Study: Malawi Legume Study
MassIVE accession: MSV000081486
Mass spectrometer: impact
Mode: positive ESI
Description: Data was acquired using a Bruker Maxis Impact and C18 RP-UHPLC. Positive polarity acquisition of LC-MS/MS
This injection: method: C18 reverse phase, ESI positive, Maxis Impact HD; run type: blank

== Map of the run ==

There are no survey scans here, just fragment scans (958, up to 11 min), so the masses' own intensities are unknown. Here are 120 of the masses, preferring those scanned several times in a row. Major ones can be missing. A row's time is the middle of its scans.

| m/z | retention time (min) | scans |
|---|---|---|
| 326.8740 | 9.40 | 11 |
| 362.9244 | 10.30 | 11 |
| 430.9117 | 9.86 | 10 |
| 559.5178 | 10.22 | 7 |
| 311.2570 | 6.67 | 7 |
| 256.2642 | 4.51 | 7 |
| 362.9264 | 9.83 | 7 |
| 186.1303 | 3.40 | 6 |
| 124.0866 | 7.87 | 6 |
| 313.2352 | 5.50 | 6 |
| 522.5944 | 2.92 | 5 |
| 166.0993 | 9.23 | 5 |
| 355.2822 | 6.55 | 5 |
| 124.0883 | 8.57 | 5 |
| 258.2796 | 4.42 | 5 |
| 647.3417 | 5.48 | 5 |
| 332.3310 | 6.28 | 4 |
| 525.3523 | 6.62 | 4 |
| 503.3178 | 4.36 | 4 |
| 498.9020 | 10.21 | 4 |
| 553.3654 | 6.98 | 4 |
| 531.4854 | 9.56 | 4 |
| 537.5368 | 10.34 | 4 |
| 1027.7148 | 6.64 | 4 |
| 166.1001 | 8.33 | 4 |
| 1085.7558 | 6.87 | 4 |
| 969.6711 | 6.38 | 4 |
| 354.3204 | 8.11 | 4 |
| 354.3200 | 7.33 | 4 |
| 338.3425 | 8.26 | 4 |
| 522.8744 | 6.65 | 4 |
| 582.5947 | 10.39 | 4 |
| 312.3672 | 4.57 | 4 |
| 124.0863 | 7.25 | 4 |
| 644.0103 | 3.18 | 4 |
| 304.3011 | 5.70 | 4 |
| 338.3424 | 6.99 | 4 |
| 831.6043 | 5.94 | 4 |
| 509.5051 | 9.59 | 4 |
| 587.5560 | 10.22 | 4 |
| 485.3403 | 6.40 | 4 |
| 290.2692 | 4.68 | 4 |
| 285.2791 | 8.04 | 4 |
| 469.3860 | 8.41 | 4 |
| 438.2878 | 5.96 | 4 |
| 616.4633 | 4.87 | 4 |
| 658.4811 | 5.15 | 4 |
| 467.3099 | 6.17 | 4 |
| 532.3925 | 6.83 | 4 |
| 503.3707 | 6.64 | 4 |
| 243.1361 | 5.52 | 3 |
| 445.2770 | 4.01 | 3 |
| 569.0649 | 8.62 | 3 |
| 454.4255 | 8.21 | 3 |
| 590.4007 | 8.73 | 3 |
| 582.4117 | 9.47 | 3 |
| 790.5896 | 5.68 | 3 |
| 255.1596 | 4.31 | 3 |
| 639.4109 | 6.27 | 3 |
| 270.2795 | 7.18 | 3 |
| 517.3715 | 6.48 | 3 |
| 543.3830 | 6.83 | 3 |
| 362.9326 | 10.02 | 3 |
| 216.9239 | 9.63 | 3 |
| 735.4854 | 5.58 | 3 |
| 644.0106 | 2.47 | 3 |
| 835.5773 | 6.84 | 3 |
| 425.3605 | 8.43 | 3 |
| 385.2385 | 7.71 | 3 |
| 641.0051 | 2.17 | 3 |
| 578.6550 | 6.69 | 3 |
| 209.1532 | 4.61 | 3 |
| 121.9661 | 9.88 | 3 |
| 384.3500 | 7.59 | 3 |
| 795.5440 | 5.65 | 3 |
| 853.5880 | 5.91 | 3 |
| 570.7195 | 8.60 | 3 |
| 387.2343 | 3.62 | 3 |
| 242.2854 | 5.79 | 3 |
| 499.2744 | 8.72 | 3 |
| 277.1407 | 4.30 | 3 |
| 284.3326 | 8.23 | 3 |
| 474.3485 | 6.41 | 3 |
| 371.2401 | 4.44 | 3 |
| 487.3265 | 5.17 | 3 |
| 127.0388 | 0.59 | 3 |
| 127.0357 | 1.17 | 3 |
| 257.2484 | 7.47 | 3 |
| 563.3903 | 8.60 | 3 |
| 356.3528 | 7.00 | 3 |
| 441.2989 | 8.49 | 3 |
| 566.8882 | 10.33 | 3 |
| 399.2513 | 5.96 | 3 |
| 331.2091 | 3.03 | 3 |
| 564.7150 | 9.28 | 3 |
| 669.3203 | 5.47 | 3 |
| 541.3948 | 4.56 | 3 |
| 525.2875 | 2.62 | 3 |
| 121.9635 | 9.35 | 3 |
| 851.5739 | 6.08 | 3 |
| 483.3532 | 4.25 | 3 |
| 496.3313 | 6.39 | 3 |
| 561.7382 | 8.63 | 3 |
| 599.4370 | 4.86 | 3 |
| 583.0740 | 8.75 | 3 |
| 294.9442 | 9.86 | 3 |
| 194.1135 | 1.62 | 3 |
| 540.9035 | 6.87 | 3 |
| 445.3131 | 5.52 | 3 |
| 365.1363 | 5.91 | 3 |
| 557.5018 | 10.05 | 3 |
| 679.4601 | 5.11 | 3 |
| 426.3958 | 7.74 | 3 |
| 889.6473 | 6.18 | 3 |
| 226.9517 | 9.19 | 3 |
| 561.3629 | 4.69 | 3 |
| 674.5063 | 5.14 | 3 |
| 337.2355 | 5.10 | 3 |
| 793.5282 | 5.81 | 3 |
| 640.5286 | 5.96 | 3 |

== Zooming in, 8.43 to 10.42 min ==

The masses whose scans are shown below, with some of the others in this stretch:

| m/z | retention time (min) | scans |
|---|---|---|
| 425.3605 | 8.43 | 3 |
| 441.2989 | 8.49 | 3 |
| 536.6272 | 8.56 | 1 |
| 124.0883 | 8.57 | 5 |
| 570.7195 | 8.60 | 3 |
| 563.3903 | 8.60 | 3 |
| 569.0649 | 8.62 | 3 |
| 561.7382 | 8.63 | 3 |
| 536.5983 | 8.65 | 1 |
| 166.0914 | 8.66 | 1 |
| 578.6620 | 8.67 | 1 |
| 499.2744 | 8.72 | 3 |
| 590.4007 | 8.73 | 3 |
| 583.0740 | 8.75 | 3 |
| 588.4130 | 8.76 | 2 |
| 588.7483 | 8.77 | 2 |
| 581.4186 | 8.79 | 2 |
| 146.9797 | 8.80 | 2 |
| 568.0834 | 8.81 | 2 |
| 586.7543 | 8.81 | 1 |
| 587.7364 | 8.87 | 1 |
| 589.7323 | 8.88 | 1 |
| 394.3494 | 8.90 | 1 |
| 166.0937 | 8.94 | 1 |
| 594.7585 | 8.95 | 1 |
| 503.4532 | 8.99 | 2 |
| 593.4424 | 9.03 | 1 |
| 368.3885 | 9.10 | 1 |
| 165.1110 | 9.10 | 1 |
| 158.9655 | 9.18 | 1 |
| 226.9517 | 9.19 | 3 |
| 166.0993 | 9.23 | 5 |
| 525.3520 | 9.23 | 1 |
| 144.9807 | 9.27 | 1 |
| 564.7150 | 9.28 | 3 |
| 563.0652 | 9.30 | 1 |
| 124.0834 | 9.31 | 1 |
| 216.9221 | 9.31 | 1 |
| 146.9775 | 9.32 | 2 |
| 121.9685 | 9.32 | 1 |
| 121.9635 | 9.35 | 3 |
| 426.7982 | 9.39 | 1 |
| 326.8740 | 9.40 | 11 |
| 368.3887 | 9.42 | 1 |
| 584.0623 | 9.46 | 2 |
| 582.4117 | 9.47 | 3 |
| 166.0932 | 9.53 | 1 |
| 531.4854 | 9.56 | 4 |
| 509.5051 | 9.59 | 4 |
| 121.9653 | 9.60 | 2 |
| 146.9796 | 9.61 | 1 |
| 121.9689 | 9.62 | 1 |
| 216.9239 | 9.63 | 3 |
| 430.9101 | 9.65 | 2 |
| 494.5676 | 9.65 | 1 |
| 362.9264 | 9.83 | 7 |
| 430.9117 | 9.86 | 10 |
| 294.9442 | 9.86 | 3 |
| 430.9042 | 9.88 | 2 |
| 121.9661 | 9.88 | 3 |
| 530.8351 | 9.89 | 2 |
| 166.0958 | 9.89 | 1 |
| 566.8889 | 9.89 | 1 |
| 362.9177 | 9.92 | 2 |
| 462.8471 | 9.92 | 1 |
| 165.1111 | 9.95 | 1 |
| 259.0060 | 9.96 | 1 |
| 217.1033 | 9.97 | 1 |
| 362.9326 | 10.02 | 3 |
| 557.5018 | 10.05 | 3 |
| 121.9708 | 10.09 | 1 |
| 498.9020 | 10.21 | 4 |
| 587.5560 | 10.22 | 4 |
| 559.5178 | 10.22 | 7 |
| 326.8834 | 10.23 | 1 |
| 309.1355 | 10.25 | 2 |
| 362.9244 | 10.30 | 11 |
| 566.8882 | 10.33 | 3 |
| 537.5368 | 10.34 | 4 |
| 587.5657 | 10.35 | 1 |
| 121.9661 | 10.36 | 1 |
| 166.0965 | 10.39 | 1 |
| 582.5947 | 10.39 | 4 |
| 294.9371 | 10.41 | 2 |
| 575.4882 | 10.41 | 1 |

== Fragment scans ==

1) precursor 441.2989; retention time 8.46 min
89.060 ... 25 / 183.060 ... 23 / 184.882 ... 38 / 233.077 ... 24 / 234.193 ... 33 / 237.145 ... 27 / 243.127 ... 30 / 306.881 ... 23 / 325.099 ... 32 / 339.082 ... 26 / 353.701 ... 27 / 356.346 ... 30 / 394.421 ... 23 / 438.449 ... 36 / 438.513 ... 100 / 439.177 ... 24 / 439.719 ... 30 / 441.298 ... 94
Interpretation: The ion is C26H42NaO4+. This ion alone may not settle the call. Much of the strong signal is not assigned to this ion.

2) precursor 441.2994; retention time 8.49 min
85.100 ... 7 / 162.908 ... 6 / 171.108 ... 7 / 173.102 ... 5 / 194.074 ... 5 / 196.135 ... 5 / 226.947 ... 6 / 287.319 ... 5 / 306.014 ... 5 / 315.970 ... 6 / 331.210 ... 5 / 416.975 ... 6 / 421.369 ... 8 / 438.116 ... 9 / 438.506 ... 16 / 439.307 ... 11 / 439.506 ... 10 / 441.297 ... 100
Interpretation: Best ion formula, uncertain: C26H42NaO4+. This ion alone may not settle the call.

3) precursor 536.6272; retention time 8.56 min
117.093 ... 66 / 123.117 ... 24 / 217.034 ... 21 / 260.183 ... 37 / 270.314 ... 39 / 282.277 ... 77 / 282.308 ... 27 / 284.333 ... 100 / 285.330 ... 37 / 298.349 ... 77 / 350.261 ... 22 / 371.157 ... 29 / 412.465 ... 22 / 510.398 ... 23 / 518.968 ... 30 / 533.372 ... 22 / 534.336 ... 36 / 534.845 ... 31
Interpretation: By mass alone: 123.117 C9H15+.

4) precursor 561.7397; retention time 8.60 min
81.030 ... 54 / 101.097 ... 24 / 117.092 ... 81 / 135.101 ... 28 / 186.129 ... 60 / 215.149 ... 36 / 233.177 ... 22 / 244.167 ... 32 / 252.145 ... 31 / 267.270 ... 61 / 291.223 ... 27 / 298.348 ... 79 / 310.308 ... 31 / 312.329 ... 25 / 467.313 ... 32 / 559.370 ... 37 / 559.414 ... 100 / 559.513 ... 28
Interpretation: By mass alone: 135.101 C6H15O3+, 117.092 C6H13O2+, 101.097 C6H13O+.

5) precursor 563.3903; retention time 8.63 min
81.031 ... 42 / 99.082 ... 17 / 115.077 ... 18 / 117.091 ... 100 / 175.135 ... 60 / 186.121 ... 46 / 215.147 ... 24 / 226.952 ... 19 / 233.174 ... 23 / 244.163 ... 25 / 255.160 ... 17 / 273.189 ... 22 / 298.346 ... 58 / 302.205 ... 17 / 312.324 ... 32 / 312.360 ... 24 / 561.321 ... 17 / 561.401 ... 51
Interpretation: By mass alone: 115.077 C6H11O2+, 99.082 C6H11O+.

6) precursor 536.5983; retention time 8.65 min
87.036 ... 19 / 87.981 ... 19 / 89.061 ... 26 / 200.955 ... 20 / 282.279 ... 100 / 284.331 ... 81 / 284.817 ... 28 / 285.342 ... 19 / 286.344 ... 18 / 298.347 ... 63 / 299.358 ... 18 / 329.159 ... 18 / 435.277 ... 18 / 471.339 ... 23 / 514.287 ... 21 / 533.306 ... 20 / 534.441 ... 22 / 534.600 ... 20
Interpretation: By mass alone: 89.061 C4H9O2+. Commonly read as 89.061 (polyethylene glycol unit), though other structures fit.

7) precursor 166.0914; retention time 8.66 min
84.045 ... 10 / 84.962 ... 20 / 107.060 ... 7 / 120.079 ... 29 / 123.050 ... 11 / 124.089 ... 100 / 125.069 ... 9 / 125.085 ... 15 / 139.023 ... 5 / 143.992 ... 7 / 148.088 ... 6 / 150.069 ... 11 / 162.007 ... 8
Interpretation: Unknown.

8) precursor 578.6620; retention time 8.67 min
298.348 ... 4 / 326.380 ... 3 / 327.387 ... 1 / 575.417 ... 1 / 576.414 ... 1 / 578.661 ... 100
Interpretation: The ion is C40H84N+. Confidence 0.98. Class: Organonitrogen compounds.
Assigned peaks: 578.661 C40H84N+ precursor | 326.380 C22H48N+ | 298.348 C20H44N+

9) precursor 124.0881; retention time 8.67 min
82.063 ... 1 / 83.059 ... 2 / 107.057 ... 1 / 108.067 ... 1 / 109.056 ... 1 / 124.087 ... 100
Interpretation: Best ion formula, uncertain: C6H10N3+. A better scan would help confirm this.

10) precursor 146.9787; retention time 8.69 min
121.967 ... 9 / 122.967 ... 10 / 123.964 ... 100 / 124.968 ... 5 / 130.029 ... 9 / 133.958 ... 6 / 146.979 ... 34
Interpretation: Likely inorganic or metal-containing ion. Confidence 0.80.

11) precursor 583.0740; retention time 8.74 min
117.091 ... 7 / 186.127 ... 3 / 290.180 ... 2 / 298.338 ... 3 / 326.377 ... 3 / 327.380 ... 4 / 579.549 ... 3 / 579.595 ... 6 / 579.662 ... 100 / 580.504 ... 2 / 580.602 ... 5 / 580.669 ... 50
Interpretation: Likely inorganic or metal-containing ion. Confidence 0.80.

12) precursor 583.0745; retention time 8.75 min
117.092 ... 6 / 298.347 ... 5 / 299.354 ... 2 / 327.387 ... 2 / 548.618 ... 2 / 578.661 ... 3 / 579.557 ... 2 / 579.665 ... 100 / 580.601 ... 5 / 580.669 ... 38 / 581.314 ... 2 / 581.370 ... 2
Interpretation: Likely inorganic or metal-containing ion. Confidence 0.80.

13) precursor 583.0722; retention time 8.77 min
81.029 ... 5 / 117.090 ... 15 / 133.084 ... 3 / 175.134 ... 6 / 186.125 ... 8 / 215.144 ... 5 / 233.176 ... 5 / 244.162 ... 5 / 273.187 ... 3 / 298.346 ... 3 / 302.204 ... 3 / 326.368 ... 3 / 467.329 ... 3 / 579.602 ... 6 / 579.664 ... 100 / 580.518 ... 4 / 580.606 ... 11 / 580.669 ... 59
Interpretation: Likely inorganic or metal-containing ion. Confidence 0.80.

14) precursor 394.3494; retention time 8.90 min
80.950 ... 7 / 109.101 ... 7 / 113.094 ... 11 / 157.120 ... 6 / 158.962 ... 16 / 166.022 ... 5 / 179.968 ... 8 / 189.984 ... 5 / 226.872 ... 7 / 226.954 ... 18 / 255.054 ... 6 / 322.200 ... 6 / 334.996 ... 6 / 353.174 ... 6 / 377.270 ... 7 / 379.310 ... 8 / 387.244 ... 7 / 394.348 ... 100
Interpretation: The ion is C28H44N+. A better scan would help confirm this.

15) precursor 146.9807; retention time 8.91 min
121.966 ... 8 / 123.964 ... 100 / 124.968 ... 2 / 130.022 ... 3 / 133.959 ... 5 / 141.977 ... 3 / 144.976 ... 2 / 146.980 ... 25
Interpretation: Likely inorganic or metal-containing ion. Confidence 0.80.

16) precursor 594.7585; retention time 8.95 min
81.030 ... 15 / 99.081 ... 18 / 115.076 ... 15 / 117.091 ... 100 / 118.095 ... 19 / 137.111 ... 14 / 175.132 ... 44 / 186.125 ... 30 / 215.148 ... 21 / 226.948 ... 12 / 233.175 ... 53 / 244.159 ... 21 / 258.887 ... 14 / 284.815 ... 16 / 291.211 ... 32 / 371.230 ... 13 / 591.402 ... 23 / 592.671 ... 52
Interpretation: By mass alone: 115.076 C6H11O2+, 99.081 C6H11O+.

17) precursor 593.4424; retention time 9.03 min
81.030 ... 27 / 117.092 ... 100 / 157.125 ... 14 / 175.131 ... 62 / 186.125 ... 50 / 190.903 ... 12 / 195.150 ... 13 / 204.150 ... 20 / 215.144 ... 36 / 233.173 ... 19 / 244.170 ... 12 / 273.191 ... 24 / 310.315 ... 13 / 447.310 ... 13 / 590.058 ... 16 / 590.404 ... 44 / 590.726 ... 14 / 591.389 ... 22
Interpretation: By mass alone: 117.092 C6H13O2+.

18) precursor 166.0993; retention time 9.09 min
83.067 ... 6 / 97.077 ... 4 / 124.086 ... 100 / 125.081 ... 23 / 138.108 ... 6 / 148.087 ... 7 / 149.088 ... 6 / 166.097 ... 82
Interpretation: C8H12N3O+; most likely C8H11N3O as [M+H]+. No structure assigned. Confidence 0.82.
Possible structures for C8H11N3O [M+H]+ (probability): N-(2,4-diaminophenyl)acetamide, CC(=O)Nc1ccc(N)cc1N: 0.06 | CC(=O)Nc1ccc(C)c(N)n1 (in silico): 0.05 | CC(=O)Nc1nc(N)ccc1C (in silico): 0.04 | CC(=O)Nc1cc(C)cc(N)n1 (in silico): 0.04 | something else: 0.81
Assigned peaks: 166.097 C8H12N3O+ precursor | 148.087 C8H10N3+ | 124.086 C6H10N3+

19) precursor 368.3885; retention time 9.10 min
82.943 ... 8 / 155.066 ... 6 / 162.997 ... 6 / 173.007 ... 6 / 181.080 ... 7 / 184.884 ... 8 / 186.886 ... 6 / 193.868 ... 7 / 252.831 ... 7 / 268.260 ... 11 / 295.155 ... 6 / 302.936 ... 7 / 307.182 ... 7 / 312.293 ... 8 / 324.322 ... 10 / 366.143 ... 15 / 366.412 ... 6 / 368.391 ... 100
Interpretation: Best ion formula, uncertain: C24H50NO+. A better scan would help confirm this.

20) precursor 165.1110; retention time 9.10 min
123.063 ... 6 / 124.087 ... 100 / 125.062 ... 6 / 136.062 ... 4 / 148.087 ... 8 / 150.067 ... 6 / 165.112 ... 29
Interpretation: Best ion formula, uncertain: C8H13N4+. Confidence 0.89.
Assigned peaks: 165.112 C8H13N4+ precursor | 148.087 C8H10N3+ | 124.087 C6H10N3+

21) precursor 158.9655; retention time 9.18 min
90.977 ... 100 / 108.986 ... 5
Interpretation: Likely salt cluster ion. Confidence 0.97.

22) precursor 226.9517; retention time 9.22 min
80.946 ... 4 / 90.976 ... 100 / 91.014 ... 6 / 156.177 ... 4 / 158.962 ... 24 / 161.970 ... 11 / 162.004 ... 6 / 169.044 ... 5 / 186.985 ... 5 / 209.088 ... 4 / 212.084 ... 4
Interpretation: Likely salt cluster ion. Confidence 0.80.

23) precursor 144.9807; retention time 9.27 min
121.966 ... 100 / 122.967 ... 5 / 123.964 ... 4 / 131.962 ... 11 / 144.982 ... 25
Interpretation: Likely inorganic or metal-containing ion. Confidence 0.80.

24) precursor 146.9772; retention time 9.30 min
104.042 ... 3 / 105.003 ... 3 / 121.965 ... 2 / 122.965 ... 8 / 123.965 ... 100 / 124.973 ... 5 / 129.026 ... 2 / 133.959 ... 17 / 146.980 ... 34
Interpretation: Likely inorganic or metal-containing ion. Confidence 0.80.

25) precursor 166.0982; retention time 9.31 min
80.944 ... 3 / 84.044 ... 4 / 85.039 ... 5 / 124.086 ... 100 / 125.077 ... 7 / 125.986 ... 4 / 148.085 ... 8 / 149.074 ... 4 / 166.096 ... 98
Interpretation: C8H12N3O+; most likely C8H11N3O as [M+H]+. No structure assigned. Confidence 0.96. Class: Organonitrogen compounds.
Possible structures for C8H11N3O [M+H]+ (probability): N-(4,6-dimethylpyrimidin-2-yl)acetamide, CC(=O)Nc1nc(C)cc(C)n1: 0.05 | N-(2,5-dimethylpyrimidin-4-yl)acetamide, CC(=O)Nc1nc(C)ncc1C (in silico): 0.05 | something else: 0.90
Assigned peaks: 166.096 C8H12N3O+ precursor | 124.086 C6H10N3+ | 85.039 C3H5N2O+

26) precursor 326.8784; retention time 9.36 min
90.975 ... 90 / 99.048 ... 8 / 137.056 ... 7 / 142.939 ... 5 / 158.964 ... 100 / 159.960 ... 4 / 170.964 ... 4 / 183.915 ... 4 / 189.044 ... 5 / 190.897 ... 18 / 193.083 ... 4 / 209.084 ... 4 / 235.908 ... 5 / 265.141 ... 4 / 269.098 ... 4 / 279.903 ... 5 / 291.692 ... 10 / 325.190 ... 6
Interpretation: Likely inorganic or metal-containing ion. Confidence 0.80.

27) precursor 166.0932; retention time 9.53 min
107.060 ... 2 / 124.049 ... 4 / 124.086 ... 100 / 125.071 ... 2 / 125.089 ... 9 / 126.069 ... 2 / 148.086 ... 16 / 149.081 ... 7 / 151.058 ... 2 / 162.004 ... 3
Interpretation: Best ion formula, uncertain: C10H13O2+. The selected precursor is its M+1 isotope peak.

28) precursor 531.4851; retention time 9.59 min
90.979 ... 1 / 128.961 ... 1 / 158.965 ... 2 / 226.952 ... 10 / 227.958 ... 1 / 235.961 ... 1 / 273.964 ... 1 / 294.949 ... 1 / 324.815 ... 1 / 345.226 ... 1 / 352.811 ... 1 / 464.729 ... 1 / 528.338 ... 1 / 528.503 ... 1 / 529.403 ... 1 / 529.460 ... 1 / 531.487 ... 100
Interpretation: The ion is C32H64N2NaO2+. This ion alone may not settle the call.

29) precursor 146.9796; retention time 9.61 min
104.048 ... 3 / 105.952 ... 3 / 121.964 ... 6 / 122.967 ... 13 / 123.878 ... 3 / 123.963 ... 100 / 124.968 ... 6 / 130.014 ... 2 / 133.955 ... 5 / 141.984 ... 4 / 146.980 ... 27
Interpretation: Likely inorganic or metal-containing ion. Confidence 0.80.

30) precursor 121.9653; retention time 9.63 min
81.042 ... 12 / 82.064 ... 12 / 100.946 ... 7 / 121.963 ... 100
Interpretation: Likely inorganic or metal-containing ion. A better scan would help confirm this. Confidence 0.65.

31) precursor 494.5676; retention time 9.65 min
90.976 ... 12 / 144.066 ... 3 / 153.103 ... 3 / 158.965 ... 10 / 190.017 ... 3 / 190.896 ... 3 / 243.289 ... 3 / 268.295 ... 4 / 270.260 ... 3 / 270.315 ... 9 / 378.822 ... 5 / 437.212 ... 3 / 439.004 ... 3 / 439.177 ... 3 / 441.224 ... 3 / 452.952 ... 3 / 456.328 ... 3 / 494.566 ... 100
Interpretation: Best ion formula, uncertain: C34H72N+.

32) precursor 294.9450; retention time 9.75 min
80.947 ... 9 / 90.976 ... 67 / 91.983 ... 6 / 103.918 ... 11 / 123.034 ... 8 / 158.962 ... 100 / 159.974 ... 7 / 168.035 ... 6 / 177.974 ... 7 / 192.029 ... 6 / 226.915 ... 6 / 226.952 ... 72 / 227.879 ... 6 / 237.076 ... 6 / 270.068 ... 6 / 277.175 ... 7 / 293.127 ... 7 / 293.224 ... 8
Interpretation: Likely inorganic or metal-containing ion. Confidence 0.80.

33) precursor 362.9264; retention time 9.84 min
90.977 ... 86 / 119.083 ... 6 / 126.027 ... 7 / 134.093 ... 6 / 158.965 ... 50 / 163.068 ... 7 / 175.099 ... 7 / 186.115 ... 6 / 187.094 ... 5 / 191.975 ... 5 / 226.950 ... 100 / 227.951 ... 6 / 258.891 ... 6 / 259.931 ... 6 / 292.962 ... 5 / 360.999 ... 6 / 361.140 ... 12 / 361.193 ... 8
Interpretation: Likely salt cluster ion. Confidence 0.80.

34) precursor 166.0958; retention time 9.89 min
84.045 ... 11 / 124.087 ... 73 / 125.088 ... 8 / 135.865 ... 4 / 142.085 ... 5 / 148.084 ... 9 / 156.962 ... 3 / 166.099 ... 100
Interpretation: C8H12N3O+; most likely C8H11N3O as [M+H]+. No structure assigned. Confidence 0.87.
Possible structures for C8H11N3O [M+H]+ (probability): CC(=O)Nc1ccc(C)c(N)n1 (in silico): 0.08 | CC(=O)Nc1cc(C)cc(N)n1 (in silico): 0.04 | CC(=O)Nc1nc(N)ccc1C (in silico): 0.03 | something else: 0.85
Assigned peaks: 166.099 C8H12N3O+ precursor | 124.087 C6H10N3+ | 84.045 C4H6NO+

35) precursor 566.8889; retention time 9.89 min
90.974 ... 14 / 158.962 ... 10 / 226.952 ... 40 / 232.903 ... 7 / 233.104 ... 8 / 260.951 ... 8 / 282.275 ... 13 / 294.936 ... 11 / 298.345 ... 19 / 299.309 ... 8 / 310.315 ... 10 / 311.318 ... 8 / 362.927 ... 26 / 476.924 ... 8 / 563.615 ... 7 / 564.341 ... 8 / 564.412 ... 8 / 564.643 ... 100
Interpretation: Likely salt cluster ion. A better scan would help confirm this. Confidence 0.62.

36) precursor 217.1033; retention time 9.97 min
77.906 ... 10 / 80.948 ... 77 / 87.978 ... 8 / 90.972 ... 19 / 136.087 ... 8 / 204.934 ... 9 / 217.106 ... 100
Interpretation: Likely inorganic or metal-containing ion. A better scan would help confirm this. Confidence 0.57.

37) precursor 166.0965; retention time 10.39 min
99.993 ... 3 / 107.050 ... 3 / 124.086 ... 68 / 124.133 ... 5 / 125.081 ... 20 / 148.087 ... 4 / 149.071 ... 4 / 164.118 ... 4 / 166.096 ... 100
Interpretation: C8H12N3O+; most likely C8H11N3O as [M+H]+. No structure assigned. Confidence 0.93. Class: Organonitrogen compounds.
Possible structures for C8H11N3O [M+H]+ (probability): N-(4,6-dimethylpyrimidin-2-yl)acetamide, CC(=O)Nc1nc(C)cc(C)n1: 0.05 | N-(2,5-dimethylpyrimidin-4-yl)acetamide, CC(=O)Nc1nc(C)ncc1C (in silico): 0.05 | something else: 0.90
Assigned peaks: 166.096 C8H12N3O+ precursor | 149.071 C8H9N2O+ | 148.087 C8H10N3+ | 124.086 C6H10N3+ | 107.050 C7H7O+

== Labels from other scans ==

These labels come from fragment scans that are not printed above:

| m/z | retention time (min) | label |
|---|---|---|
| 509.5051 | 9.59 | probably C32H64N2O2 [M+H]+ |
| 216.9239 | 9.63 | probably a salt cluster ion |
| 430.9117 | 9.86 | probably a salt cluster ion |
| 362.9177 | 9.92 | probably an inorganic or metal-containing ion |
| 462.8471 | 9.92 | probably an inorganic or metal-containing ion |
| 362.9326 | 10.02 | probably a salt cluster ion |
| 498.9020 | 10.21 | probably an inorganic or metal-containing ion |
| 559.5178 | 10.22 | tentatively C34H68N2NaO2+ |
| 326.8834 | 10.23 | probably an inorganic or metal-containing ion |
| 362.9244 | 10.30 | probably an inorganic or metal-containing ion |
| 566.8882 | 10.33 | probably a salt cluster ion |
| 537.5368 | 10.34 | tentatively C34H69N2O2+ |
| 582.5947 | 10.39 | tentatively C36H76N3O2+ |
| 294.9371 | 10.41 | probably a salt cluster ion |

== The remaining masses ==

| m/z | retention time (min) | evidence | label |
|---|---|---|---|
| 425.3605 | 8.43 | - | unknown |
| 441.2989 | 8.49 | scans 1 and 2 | probably C26H42NaO4+ (the spectrum may be mixed) |
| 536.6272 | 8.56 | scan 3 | unknown |
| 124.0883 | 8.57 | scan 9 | tentatively C6H10N3+ |
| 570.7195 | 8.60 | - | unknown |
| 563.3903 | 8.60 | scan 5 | unknown |
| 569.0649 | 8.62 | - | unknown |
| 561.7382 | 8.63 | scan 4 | unknown |
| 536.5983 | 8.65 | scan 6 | unknown |
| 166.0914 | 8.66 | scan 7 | unknown |
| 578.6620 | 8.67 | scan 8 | C40H84N+ |
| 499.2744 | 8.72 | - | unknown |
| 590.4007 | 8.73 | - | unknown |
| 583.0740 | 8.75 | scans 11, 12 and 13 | probably an inorganic or metal-containing ion |
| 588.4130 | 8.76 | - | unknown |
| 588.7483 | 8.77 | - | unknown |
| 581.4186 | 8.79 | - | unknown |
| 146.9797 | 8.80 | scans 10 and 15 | probably an inorganic or metal-containing ion |
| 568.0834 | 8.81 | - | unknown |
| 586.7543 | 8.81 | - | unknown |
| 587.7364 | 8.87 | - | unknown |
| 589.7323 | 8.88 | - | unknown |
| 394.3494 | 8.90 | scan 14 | probably C28H44N+ |
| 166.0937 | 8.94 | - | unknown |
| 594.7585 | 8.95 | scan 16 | unknown |
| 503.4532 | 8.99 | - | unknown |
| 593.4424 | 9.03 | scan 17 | unknown |
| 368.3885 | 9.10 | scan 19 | tentatively C24H50NO+ |
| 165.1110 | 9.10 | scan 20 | tentatively C8H13N4+ |
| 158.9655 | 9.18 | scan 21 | probably a salt cluster ion |
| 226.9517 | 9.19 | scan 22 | probably a salt cluster ion |
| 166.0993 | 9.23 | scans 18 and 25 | probably C8H11N3O [M+H]+ |
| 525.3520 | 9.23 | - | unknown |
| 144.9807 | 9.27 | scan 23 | probably an inorganic or metal-containing ion |
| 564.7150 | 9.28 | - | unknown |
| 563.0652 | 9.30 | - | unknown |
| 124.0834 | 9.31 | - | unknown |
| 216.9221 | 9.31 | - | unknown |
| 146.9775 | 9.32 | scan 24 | probably an inorganic or metal-containing ion |
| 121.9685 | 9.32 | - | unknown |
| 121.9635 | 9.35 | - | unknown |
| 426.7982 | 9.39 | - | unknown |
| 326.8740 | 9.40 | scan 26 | probably an inorganic or metal-containing ion |
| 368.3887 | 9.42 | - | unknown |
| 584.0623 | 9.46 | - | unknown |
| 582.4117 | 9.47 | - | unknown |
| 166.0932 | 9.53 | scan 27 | perhaps an isotope peak of C10H13O2+ |
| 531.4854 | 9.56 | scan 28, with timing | probably [M+Na]+ of the molecule that gives 509.5051 (C32H64N2O2) |
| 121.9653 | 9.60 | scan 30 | probably an inorganic or metal-containing ion |
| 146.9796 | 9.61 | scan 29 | probably an inorganic or metal-containing ion |
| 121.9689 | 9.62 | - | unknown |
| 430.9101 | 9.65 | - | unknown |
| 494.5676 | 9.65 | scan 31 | tentatively C34H72N+ |
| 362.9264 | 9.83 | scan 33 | probably a salt cluster ion |
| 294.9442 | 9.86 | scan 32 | probably an inorganic or metal-containing ion |
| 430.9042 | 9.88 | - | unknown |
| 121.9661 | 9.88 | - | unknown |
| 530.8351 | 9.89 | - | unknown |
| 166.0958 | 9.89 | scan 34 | probably C8H11N3O [M+H]+ |
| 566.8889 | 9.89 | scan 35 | probably a salt cluster ion |
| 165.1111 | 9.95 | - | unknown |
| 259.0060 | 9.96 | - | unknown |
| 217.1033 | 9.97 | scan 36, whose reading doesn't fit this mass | unknown |
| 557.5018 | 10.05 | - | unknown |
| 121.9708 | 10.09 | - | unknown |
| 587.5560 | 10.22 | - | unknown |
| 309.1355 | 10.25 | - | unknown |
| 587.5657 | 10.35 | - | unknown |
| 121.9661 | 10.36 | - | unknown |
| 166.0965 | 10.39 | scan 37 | probably C8H11N3O [M+H]+ |
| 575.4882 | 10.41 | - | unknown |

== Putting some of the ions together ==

- At 9.59 min, 2 masses probably come from one molecule, C32H64N2O2: 509.5051 [M+H]+ and 531.4854 [M+Na]+.